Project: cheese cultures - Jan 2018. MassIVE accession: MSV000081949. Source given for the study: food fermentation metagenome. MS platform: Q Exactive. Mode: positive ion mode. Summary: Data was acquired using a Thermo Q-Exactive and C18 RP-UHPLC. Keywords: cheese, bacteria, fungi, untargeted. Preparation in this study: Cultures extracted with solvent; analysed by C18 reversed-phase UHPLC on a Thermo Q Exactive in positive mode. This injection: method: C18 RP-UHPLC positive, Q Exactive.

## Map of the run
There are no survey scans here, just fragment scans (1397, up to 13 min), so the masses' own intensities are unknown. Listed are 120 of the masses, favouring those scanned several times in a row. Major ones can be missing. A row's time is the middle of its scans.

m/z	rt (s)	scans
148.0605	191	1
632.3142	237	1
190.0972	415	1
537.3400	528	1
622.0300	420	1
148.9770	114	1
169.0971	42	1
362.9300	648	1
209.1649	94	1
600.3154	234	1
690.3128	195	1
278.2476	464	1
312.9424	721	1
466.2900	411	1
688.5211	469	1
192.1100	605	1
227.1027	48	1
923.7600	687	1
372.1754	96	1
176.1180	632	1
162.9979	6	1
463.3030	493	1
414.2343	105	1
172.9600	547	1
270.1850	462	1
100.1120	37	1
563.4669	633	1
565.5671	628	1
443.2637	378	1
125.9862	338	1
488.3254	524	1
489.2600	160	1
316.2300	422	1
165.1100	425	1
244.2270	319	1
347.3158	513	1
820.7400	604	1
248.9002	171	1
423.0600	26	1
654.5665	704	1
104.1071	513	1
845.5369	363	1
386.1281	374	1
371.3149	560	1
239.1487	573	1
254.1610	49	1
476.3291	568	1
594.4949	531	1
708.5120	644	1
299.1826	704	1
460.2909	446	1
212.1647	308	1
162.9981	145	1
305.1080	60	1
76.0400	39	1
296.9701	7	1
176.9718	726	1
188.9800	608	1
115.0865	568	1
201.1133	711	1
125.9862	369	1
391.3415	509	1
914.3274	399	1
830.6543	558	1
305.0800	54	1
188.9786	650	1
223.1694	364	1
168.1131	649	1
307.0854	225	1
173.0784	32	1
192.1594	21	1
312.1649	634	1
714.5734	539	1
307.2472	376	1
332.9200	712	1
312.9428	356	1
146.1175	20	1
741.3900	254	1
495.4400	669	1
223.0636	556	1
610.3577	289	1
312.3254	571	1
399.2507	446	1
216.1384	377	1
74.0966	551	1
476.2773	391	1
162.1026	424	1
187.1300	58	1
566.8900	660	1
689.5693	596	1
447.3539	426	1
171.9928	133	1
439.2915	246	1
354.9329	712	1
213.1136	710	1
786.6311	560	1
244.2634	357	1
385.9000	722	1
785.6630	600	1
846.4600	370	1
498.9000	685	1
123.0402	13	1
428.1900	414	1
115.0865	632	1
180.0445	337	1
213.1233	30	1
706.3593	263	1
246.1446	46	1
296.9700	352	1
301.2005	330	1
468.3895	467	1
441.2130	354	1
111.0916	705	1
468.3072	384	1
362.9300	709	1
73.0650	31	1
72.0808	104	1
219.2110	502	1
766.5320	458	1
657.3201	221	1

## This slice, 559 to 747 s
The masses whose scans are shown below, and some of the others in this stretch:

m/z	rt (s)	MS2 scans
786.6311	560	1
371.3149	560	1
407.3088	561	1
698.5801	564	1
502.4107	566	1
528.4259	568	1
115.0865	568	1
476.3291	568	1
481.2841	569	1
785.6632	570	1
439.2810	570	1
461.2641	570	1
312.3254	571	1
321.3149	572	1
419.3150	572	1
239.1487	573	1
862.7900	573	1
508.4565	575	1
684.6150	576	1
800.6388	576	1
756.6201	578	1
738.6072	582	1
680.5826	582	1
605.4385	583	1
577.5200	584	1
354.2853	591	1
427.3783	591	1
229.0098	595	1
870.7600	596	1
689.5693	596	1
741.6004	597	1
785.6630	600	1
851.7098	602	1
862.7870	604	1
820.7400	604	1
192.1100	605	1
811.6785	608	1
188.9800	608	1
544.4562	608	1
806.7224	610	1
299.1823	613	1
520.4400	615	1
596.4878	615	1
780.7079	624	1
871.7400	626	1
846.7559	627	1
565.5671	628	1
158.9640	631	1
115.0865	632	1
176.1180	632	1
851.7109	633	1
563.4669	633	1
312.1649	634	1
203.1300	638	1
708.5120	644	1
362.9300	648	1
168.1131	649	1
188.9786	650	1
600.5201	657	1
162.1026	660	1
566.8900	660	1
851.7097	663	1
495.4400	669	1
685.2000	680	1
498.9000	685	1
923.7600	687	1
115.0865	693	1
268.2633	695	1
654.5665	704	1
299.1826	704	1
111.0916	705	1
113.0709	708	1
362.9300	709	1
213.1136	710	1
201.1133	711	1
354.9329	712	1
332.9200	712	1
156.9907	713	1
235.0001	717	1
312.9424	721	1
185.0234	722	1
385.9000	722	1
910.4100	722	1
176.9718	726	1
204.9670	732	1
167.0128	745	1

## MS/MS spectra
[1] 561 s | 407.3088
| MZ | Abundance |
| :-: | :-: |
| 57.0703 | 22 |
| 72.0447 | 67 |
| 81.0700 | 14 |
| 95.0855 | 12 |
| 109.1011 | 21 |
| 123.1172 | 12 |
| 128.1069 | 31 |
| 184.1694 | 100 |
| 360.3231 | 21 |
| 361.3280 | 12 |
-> Fragments with one fitting formula: 128.1069 C7H14NO+, 123.1172 C9H15+, 109.1011 C8H13+, 95.0855 C7H11+, 81.0700 C6H9+, 72.0447 C3H6NO+, 57.0703 C4H9+. Formula candidates: C24H43N2OS+ 0.12. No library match.

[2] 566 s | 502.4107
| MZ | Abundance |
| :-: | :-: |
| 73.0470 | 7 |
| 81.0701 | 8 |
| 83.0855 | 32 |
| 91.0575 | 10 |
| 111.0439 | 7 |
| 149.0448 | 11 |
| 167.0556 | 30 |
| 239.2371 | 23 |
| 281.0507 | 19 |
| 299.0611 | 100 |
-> Fragments with one fitting formula: 149.0448 C5H9O5+, 111.0439 C6H7O2+, 83.0855 C6H11+, 81.0701 C6H9+. Formula: undetermined. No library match.

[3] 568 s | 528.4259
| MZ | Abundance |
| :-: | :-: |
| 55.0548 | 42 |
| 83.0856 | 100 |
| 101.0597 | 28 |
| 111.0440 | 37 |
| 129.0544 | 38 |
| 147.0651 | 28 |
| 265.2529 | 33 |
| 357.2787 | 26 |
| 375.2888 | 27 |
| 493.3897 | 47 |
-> C30H58NO6+; most likely C30H54O6 as [M+NH4]+. No structure assigned. Class: Fatty Acyls.
Fragment ions:
- 55.0548 = C4H7+
- 83.0856 = C6H11+
- 101.0597 = C5H9O2+
- 111.0440 = C6H7O2+
- 129.0544 = C6H9O3+
- 147.0651 = C6H11O4+
- 265.2529 = C18H33O+
- 493.3897 = C30H53O5+ (H2O + NH3 lost)

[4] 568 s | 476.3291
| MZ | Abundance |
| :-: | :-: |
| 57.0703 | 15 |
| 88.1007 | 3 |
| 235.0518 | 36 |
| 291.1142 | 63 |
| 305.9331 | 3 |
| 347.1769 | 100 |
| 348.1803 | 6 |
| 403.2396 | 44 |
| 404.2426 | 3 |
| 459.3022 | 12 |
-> [M+NH4]+ of C28H43O3P; best candidate, uncertain: bis(2,4-ditert-butylphenyl) hydrogen phosphite, CC(C)(C)c1ccc(OP(O)Oc2ccc(C(C)(C)C)cc2C(C)(C)C)c(C(C)(C)C)c1.
Fragment ions:
- 57.0703 = C4H9+
- 235.0518 = C12H12O3P+
- 291.1142 = C16H20O3P+
- 347.1769 = C20H28O3P+
- 403.2396 = C24H36O3P+ (C4H11N lost)
- 459.3022 = C28H44O3P+ (NH3 lost)
Possible structures for C28H43O3P [M+NH4]+ (probability):
- bis(2,4-ditert-butylphenyl) hydrogen phosphite, CC(C)(C)c1ccc(OP(O)Oc2ccc(C(C)(C)C)cc2C(C)(C)C)c(C(C)(C)C)c1, p=0.58
- other, p=0.42

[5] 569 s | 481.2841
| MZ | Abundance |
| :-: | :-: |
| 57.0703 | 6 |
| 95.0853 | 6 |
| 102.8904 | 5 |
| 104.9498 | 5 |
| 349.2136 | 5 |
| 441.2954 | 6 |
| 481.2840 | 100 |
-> Appears at about the same time as scan 4, and together they fit one molecule, C28H43O3P, as [M+NH4]+ there and [M+Na]+ here. The ion is then C28H43NaO3P+.

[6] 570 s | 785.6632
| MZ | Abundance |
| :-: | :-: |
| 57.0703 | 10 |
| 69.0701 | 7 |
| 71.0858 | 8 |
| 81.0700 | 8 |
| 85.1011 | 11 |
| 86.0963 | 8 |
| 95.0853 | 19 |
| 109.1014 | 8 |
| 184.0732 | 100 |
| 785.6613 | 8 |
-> Fragments with one fitting formula: 109.1014 C8H13+, 95.0853 C7H11+, 86.0963 C5H12N+, 85.1011 C6H13+, 81.0700 C6H9+, 71.0858 C5H11+, 69.0701 C5H9+, 57.0703 C4H9+. Formula: undetermined. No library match.

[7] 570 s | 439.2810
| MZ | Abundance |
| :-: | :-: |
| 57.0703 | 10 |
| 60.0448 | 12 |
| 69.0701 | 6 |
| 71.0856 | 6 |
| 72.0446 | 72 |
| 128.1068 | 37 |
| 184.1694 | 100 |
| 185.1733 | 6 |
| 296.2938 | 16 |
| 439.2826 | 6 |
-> Fragments with one fitting formula: 128.1068 C7H14NO+, 72.0446 C3H6NO+, 71.0856 C5H11+, 69.0701 C5H9+, 60.0448 C2H6NO+, 57.0703 C4H9+. Formula candidates: C23H39N2O6+ 0.40; C24H43N2OS2+ 0.11. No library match.

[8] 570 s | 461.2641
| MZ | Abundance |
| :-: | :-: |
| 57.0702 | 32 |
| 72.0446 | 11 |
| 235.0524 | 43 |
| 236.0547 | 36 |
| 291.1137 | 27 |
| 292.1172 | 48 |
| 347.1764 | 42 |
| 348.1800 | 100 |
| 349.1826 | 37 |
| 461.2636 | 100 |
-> Fragments with one fitting formula: 72.0446 C3H6NO+, 57.0702 C4H9+. Formula: undetermined. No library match.

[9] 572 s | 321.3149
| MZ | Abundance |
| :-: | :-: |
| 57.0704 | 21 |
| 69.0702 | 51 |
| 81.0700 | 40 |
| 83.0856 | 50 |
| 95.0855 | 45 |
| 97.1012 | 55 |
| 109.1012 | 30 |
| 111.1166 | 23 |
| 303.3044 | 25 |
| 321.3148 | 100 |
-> Composition C22H41O+; not identified further. Class: Fatty Acyls.
Fragment ions:
- 57.0704 = C4H9+
- 69.0702 = C5H9+
- 81.0700 = C6H9+
- 83.0856 = C6H11+
- 95.0855 = C7H11+
- 97.1012 = C7H13+
- 109.1012 = C8H13+
- 111.1166 = C8H15+
- 303.3044 = C22H39+ (H2O lost)
- 321.3148 = C22H41O+ (precursor)

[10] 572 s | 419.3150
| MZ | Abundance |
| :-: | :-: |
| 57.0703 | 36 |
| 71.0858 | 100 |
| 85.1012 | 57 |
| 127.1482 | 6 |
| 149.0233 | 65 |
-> Formula only (level 4): C26H42O4, [M+H]+.
Fragment ions:
- 57.0703 = C4H9+
- 71.0858 = C5H11+
- 85.1012 = C6H13+
- 127.1482 = C9H19+
- 149.0233 = C8H5O3+

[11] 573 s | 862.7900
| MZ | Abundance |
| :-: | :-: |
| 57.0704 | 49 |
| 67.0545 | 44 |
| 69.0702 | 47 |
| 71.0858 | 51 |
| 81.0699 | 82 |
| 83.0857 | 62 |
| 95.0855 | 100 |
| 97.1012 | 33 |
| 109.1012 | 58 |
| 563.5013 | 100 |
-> triacylglycerol; TG 51:2; C54H100O6; [M+NH4]+. Only the total of carbons and double bonds is known.
Fragment ions:
- 57.0704 = C4H9+
- 67.0545 = C5H7+
- 69.0702 = C5H9+
- 71.0858 = C5H11+
- 81.0699 = C6H9+
- 83.0857 = C6H11+
- 95.0855 = C7H11+
- 97.1012 = C7H13+
- 109.1012 = C8H13+
- 563.5013 = C36H67O4+

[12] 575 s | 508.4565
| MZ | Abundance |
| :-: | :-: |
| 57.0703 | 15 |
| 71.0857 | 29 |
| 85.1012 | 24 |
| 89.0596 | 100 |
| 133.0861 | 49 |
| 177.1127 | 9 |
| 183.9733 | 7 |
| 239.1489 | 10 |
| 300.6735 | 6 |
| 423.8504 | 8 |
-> C28H62NO6+; most likely C28H58O6 as [M+NH4]+. No structure assigned.
Fragment ions:
- 57.0703 = C4H9+
- 71.0857 = C5H11+
- 85.1012 = C6H13+
- 239.1489 = C10H23O6+
Possible structures for C28H58O6 [M+NH4]+ (probability):
- 2-[2-[2-[2-(2-octadecoxyethoxy)ethoxy]ethoxy]ethoxy]ethanol, CCCCCCCCCCCCCCCCCCOCCOCCOCCOCCOCCO, p=0.49
- other, p=0.51

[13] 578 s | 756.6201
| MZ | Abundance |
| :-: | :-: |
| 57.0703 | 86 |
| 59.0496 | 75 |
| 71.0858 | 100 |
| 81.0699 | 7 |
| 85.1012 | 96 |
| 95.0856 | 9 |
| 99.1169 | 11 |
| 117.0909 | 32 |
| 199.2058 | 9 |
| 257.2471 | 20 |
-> C40H86NO11+; most likely C40H82O11 as [M+NH4]+. No structure assigned.
Fragment ions:
- 57.0703 = C4H9+
- 59.0496 = C3H7O+
- 71.0858 = C5H11+
- 81.0699 = C6H9+
- 85.1012 = C6H13+
- 95.0856 = C7H11+
- 99.1169 = C7H15+
- 117.0909 = C6H13O2+
- 199.2058 = C13H27O+
- 257.2471 = C16H33O2+
Possible structures for C40H82O11 [M+NH4]+ (probability):
- CCCCCCCCCCOCC(C)OCC(C)OCC(C)OCC(C)OCC(C)OCC(C)OCC(C)OCC(C)OCC(C)OCC(C)O (in silico), p=0.15
- CCCCCCCCCCOC(C)COC(C)COC(C)COC(C)COC(C)COC(C)COC(C)COC(C)COC(C)COC(C)CO, p=0.11
- CCCCCCCCCCCCCCOCC(C)OCC(C)OCC(C)OCC(C)OCC(C)OCC(C)OCCOCCOCCOCCO, p=0.04
- other, p=0.70

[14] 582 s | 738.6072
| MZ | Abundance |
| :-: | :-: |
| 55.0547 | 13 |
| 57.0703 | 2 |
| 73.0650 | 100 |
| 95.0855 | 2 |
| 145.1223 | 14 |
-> Fragments with one fitting formula: 145.1223 C8H17O2+, 73.0650 C4H9O+, 55.0547 C4H7+. Formula: undetermined. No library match.

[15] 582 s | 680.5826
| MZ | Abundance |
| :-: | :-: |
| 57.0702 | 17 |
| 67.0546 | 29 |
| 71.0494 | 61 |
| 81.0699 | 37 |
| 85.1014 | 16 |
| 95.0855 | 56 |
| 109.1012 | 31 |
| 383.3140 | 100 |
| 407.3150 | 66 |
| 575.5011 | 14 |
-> Composition C41H78NO6+; not identified further.
Fragment ions:
- 57.0702 = C4H9+
- 67.0546 = C5H7+
- 71.0494 = C4H7O+
- 81.0699 = C6H9+
- 85.1014 = C6H13+
- 95.0855 = C7H11+
- 109.1012 = C8H13+
- 407.3150 = C25H43O4+

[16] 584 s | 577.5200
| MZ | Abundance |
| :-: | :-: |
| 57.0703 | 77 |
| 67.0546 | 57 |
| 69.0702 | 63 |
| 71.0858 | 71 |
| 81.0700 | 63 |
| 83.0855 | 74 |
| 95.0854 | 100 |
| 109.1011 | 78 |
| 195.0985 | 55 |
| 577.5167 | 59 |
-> Composition C37H69O4+; not identified further.
Fragment ions:
- 57.0703 = C4H9+
- 67.0546 = C5H7+
- 69.0702 = C5H9+
- 71.0858 = C5H11+
- 81.0700 = C6H9+
- 83.0855 = C6H11+
- 95.0854 = C7H11+
- 109.1011 = C8H13+
- 577.5167 = C37H69O4+ (precursor)

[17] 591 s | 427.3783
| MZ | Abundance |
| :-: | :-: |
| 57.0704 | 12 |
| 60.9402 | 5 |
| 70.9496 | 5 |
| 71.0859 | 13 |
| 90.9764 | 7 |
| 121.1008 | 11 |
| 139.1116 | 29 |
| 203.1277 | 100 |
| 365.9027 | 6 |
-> C26H51O4+; most likely C26H50O4 as [M+H]+. No structure assigned.
Fragment ions:
- 57.0704 = C4H9+
- 71.0859 = C5H11+
- 121.1008 = C9H13+
- 139.1116 = C9H15O+
- 203.1277 = C10H19O4+

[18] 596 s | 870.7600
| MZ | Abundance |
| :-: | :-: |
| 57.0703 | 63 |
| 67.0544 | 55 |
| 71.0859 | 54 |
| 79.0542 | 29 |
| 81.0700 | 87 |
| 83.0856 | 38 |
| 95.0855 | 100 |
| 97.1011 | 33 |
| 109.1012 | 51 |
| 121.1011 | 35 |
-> Fragments with one fitting formula: 121.1011 C9H13+, 109.1012 C8H13+, 97.1011 C7H13+, 95.0855 C7H11+, 83.0856 C6H11+, 81.0700 C6H9+, 79.0542 C6H7+, 71.0859 C5H11+, 67.0544 C5H7+, 57.0703 C4H9+. Formula: undetermined. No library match.

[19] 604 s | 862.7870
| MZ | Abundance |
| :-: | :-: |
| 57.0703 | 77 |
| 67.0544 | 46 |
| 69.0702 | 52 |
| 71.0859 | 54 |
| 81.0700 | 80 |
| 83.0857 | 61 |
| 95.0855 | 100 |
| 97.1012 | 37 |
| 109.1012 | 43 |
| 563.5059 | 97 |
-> triacylglycerol; TG 51:2; C54H100O6; [M+NH4]+. Sum composition; the individual chains are not resolved.
Fragment ions:
- 57.0703 = C4H9+
- 67.0544 = C5H7+
- 69.0702 = C5H9+
- 71.0859 = C5H11+
- 81.0700 = C6H9+
- 83.0857 = C6H11+
- 95.0855 = C7H11+
- 97.1012 = C7H13+
- 109.1012 = C8H13+

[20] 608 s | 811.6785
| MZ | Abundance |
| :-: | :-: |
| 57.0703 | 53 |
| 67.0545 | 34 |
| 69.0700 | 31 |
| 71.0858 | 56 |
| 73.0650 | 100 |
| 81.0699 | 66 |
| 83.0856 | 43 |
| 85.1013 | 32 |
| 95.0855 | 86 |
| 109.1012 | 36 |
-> Tentative composition C50H92NaO6+.
Fragment ions:
- 57.0703 = C4H9+
- 67.0545 = C5H7+
- 69.0700 = C5H9+
- 71.0858 = C5H11+
- 73.0650 = C4H9O+
- 81.0699 = C6H9+
- 83.0856 = C6H11+
- 85.1013 = C6H13+
- 95.0855 = C7H11+
- 109.1012 = C8H13+

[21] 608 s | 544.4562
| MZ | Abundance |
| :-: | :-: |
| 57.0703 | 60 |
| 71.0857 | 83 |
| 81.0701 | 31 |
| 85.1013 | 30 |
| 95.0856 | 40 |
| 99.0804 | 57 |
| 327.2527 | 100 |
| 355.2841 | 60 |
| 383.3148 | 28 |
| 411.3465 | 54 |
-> C31H62NO6+; most likely C31H58O6 as [M+NH4]+. No structure assigned.
Fragment ions:
- 57.0703 = C4H9+
- 71.0857 = C5H11+
- 81.0701 = C6H9+
- 85.1013 = C6H13+
- 95.0856 = C7H11+
- 99.0804 = C6H11O+
- 327.2527 = C19H35O4+
- 355.2841 = C21H39O4+
- 383.3148 = C23H43O4+
- 411.3465 = C25H47O4+

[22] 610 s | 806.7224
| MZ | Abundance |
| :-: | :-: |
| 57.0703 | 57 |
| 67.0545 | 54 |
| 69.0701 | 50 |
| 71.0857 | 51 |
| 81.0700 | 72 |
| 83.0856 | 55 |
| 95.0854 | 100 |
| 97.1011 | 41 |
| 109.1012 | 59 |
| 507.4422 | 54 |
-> Level 3: TG 47:2 | C50H92O6 | [M+NH4]+. Sum composition; the individual chains are not resolved.
Fragment ions:
- 57.0703 = C4H9+
- 67.0545 = C5H7+
- 69.0701 = C5H9+
- 71.0857 = C5H11+
- 81.0700 = C6H9+
- 83.0856 = C6H11+
- 95.0854 = C7H11+
- 97.1011 = C7H13+
- 109.1012 = C8H13+
- 507.4422 = C32H59O4+

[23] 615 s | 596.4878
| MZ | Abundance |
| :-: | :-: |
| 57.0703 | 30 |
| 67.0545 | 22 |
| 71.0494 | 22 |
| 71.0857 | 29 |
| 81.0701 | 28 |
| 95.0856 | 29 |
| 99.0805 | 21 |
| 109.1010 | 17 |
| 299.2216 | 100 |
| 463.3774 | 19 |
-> [M+NH4]+ of TG 32:2, C35H62O6 (rule-based lipid annotation). Sum composition; the individual chains are not resolved.
Fragment ions:
- 57.0703 = C4H9+
- 67.0545 = C5H7+
- 71.0494 = C4H7O+
- 71.0857 = C5H11+
- 81.0701 = C6H9+
- 95.0856 = C7H11+
- 99.0805 = C6H11O+
- 109.1010 = C8H13+
- 299.2216 = C17H31O4+
- 463.3774 = C29H51O4+

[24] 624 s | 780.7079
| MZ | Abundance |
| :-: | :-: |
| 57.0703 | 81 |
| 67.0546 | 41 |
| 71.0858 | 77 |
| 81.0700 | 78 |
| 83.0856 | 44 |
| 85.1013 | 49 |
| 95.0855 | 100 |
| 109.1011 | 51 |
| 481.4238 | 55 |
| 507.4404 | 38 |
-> C48H94NO6+; most likely C48H90O6 as [M+NH4]+. No structure assigned.
Fragment ions:
- 57.0703 = C4H9+
- 67.0546 = C5H7+
- 71.0858 = C5H11+
- 81.0700 = C6H9+
- 83.0856 = C6H11+
- 85.1013 = C6H13+
- 95.0855 = C7H11+
- 109.1011 = C8H13+
- 481.4238 = C30H57O4+
- 507.4404 = C32H59O4+

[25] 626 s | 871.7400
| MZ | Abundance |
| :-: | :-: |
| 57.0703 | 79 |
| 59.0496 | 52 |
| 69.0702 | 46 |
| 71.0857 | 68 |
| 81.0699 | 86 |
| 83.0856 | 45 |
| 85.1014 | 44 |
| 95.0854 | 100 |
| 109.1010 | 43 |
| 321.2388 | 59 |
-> Tentative composition C53H100NaO7+.
Fragment ions:
- 57.0703 = C4H9+
- 59.0496 = C3H7O+
- 69.0702 = C5H9+
- 71.0857 = C5H11+
- 81.0699 = C6H9+
- 83.0856 = C6H11+
- 85.1014 = C6H13+
- 95.0854 = C7H11+
- 109.1010 = C8H13+
- 321.2388 = C18H34NaO3+

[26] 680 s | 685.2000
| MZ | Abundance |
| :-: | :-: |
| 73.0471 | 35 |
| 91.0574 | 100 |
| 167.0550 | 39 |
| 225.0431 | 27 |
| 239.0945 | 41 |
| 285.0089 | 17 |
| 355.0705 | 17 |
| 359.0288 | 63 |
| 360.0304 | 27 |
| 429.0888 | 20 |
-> Formula: undetermined. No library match.

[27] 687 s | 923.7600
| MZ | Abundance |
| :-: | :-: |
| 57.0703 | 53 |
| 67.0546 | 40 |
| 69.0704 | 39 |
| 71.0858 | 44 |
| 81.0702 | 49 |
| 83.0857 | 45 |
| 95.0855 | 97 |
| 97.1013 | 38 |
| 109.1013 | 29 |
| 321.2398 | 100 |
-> Fragments with one fitting formula: 109.1013 C8H13+, 97.1013 C7H13+, 95.0855 C7H11+, 83.0857 C6H11+, 81.0702 C6H9+, 71.0858 C5H11+, 69.0704 C5H9+, 67.0546 C5H7+, 57.0703 C4H9+. Formula: undetermined. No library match.

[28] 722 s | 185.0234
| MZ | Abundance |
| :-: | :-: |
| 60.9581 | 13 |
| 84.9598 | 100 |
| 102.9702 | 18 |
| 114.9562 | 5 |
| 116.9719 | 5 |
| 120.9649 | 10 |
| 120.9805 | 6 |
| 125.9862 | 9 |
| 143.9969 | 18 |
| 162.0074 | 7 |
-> Likely calcium adduct ion: CaC5H9N2O3+.

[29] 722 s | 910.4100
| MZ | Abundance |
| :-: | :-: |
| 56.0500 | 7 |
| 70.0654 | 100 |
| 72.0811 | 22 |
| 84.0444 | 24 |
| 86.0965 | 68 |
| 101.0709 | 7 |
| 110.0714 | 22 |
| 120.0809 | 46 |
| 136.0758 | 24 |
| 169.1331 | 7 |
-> Fragments with one fitting formula: 136.0758 C8H10NO+, 120.0809 C8H10N+, 110.0714 C5H8N3+, 101.0709 C4H9N2O+, 86.0965 C5H12N+, 84.0444 C4H6NO+, 72.0811 C4H10N+, 70.0654 C4H8N+, 56.0500 C3H6N+. Often a marker: 136.0758 (tyrosine immonium), 120.0809 (phenylalanine immonium), 110.0714 (histidine immonium); isomers are possible. Formula: undetermined. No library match.

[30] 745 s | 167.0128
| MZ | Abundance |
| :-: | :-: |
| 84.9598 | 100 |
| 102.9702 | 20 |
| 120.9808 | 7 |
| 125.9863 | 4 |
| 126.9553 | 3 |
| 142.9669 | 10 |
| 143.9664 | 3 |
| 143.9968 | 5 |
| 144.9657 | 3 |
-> Likely inorganic or metal-containing ion.

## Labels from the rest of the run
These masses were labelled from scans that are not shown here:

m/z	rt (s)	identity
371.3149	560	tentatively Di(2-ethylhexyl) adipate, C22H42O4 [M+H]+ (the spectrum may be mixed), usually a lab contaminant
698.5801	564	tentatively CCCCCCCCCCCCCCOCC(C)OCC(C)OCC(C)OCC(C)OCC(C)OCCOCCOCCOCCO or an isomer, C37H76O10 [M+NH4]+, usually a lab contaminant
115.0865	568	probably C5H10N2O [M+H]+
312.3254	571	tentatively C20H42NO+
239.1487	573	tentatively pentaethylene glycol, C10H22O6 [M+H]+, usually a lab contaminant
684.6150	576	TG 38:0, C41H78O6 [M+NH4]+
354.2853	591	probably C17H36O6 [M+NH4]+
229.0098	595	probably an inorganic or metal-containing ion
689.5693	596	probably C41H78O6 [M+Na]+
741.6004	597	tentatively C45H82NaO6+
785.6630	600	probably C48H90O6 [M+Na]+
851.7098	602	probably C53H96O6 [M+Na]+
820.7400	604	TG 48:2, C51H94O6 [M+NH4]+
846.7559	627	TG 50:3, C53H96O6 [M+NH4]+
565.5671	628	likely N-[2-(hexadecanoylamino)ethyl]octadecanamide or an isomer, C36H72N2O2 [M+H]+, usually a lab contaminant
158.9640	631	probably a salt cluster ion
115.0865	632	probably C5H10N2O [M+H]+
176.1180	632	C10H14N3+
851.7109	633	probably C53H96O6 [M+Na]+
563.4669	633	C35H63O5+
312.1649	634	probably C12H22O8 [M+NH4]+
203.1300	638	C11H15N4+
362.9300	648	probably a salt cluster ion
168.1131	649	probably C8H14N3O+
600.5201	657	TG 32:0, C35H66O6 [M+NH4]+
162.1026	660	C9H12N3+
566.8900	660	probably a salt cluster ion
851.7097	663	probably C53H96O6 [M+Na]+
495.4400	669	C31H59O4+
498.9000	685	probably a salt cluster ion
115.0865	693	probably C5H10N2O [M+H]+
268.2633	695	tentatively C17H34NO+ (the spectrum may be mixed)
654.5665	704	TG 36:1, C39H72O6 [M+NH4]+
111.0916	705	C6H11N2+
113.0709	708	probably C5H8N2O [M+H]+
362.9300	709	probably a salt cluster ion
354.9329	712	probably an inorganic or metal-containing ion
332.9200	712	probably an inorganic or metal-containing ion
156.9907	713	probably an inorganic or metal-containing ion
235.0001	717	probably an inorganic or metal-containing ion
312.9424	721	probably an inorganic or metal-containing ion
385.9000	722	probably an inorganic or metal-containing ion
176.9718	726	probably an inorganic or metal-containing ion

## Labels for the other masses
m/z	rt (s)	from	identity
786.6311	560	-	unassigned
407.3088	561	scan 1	unassigned
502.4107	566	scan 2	unassigned
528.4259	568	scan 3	probably C30H54O6 [M+NH4]+
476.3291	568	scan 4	tentatively bis(2,4-ditert-butylphenyl) hydrogen phosphite, C28H43O3P [M+NH4]+, usually a lab contaminant
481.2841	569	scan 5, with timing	probably [M+Na]+ of the molecule that gives 476.3291 (C28H43O3P), usually a lab contaminant
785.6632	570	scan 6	unassigned
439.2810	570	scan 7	unassigned
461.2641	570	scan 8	unassigned
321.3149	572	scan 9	C22H41O+
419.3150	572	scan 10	probably C26H42O4 [M+H]+
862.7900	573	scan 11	TG 51:2, C54H100O6 [M+NH4]+
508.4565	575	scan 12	probably C28H58O6 [M+NH4]+, in a PEG-type series, so probably a contaminant
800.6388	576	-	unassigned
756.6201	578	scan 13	probably C40H82O11 [M+NH4]+
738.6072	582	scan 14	unassigned
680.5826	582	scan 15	C41H78NO6+
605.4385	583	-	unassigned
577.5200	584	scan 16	C37H69O4+
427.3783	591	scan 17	probably C26H50O4 [M+H]+
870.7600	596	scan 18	unassigned
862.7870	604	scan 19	TG 51:2, C54H100O6 [M+NH4]+
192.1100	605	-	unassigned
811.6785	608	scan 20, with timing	probably [M+Na]+ of the molecule that gives 806.7224 (TG 47:2)
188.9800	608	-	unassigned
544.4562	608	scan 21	probably C31H58O6 [M+NH4]+
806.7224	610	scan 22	TG 47:2, C50H92O6 [M+NH4]+
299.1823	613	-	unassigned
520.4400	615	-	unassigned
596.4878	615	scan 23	TG 32:2, C35H62O6 [M+NH4]+
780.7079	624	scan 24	probably C48H90O6 [M+NH4]+
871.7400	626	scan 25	tentatively C53H100NaO7+
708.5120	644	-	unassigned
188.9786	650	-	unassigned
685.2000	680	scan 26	unassigned
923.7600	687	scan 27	unassigned
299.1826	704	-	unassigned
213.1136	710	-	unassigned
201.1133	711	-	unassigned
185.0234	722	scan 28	probably a calcium adduct ion
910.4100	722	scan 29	unassigned
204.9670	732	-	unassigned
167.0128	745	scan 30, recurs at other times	probably an inorganic or metal-containing ion (perhaps background, or a peak's tail)

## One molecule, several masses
- At 568 s, 2 masses probably come from one molecule, tentatively bis(2,4-ditert-butylphenyl) hydrogen phosphite (C28H43O3P), usually a lab contaminant: 476.3291 [M+NH4]+ and 481.2841 [M+Na]+.
- At 610 s, 2 masses probably come from one molecule, TG 47:2 (C50H92O6): 806.7224 [M+NH4]+ and 811.6785 [M+Na]+.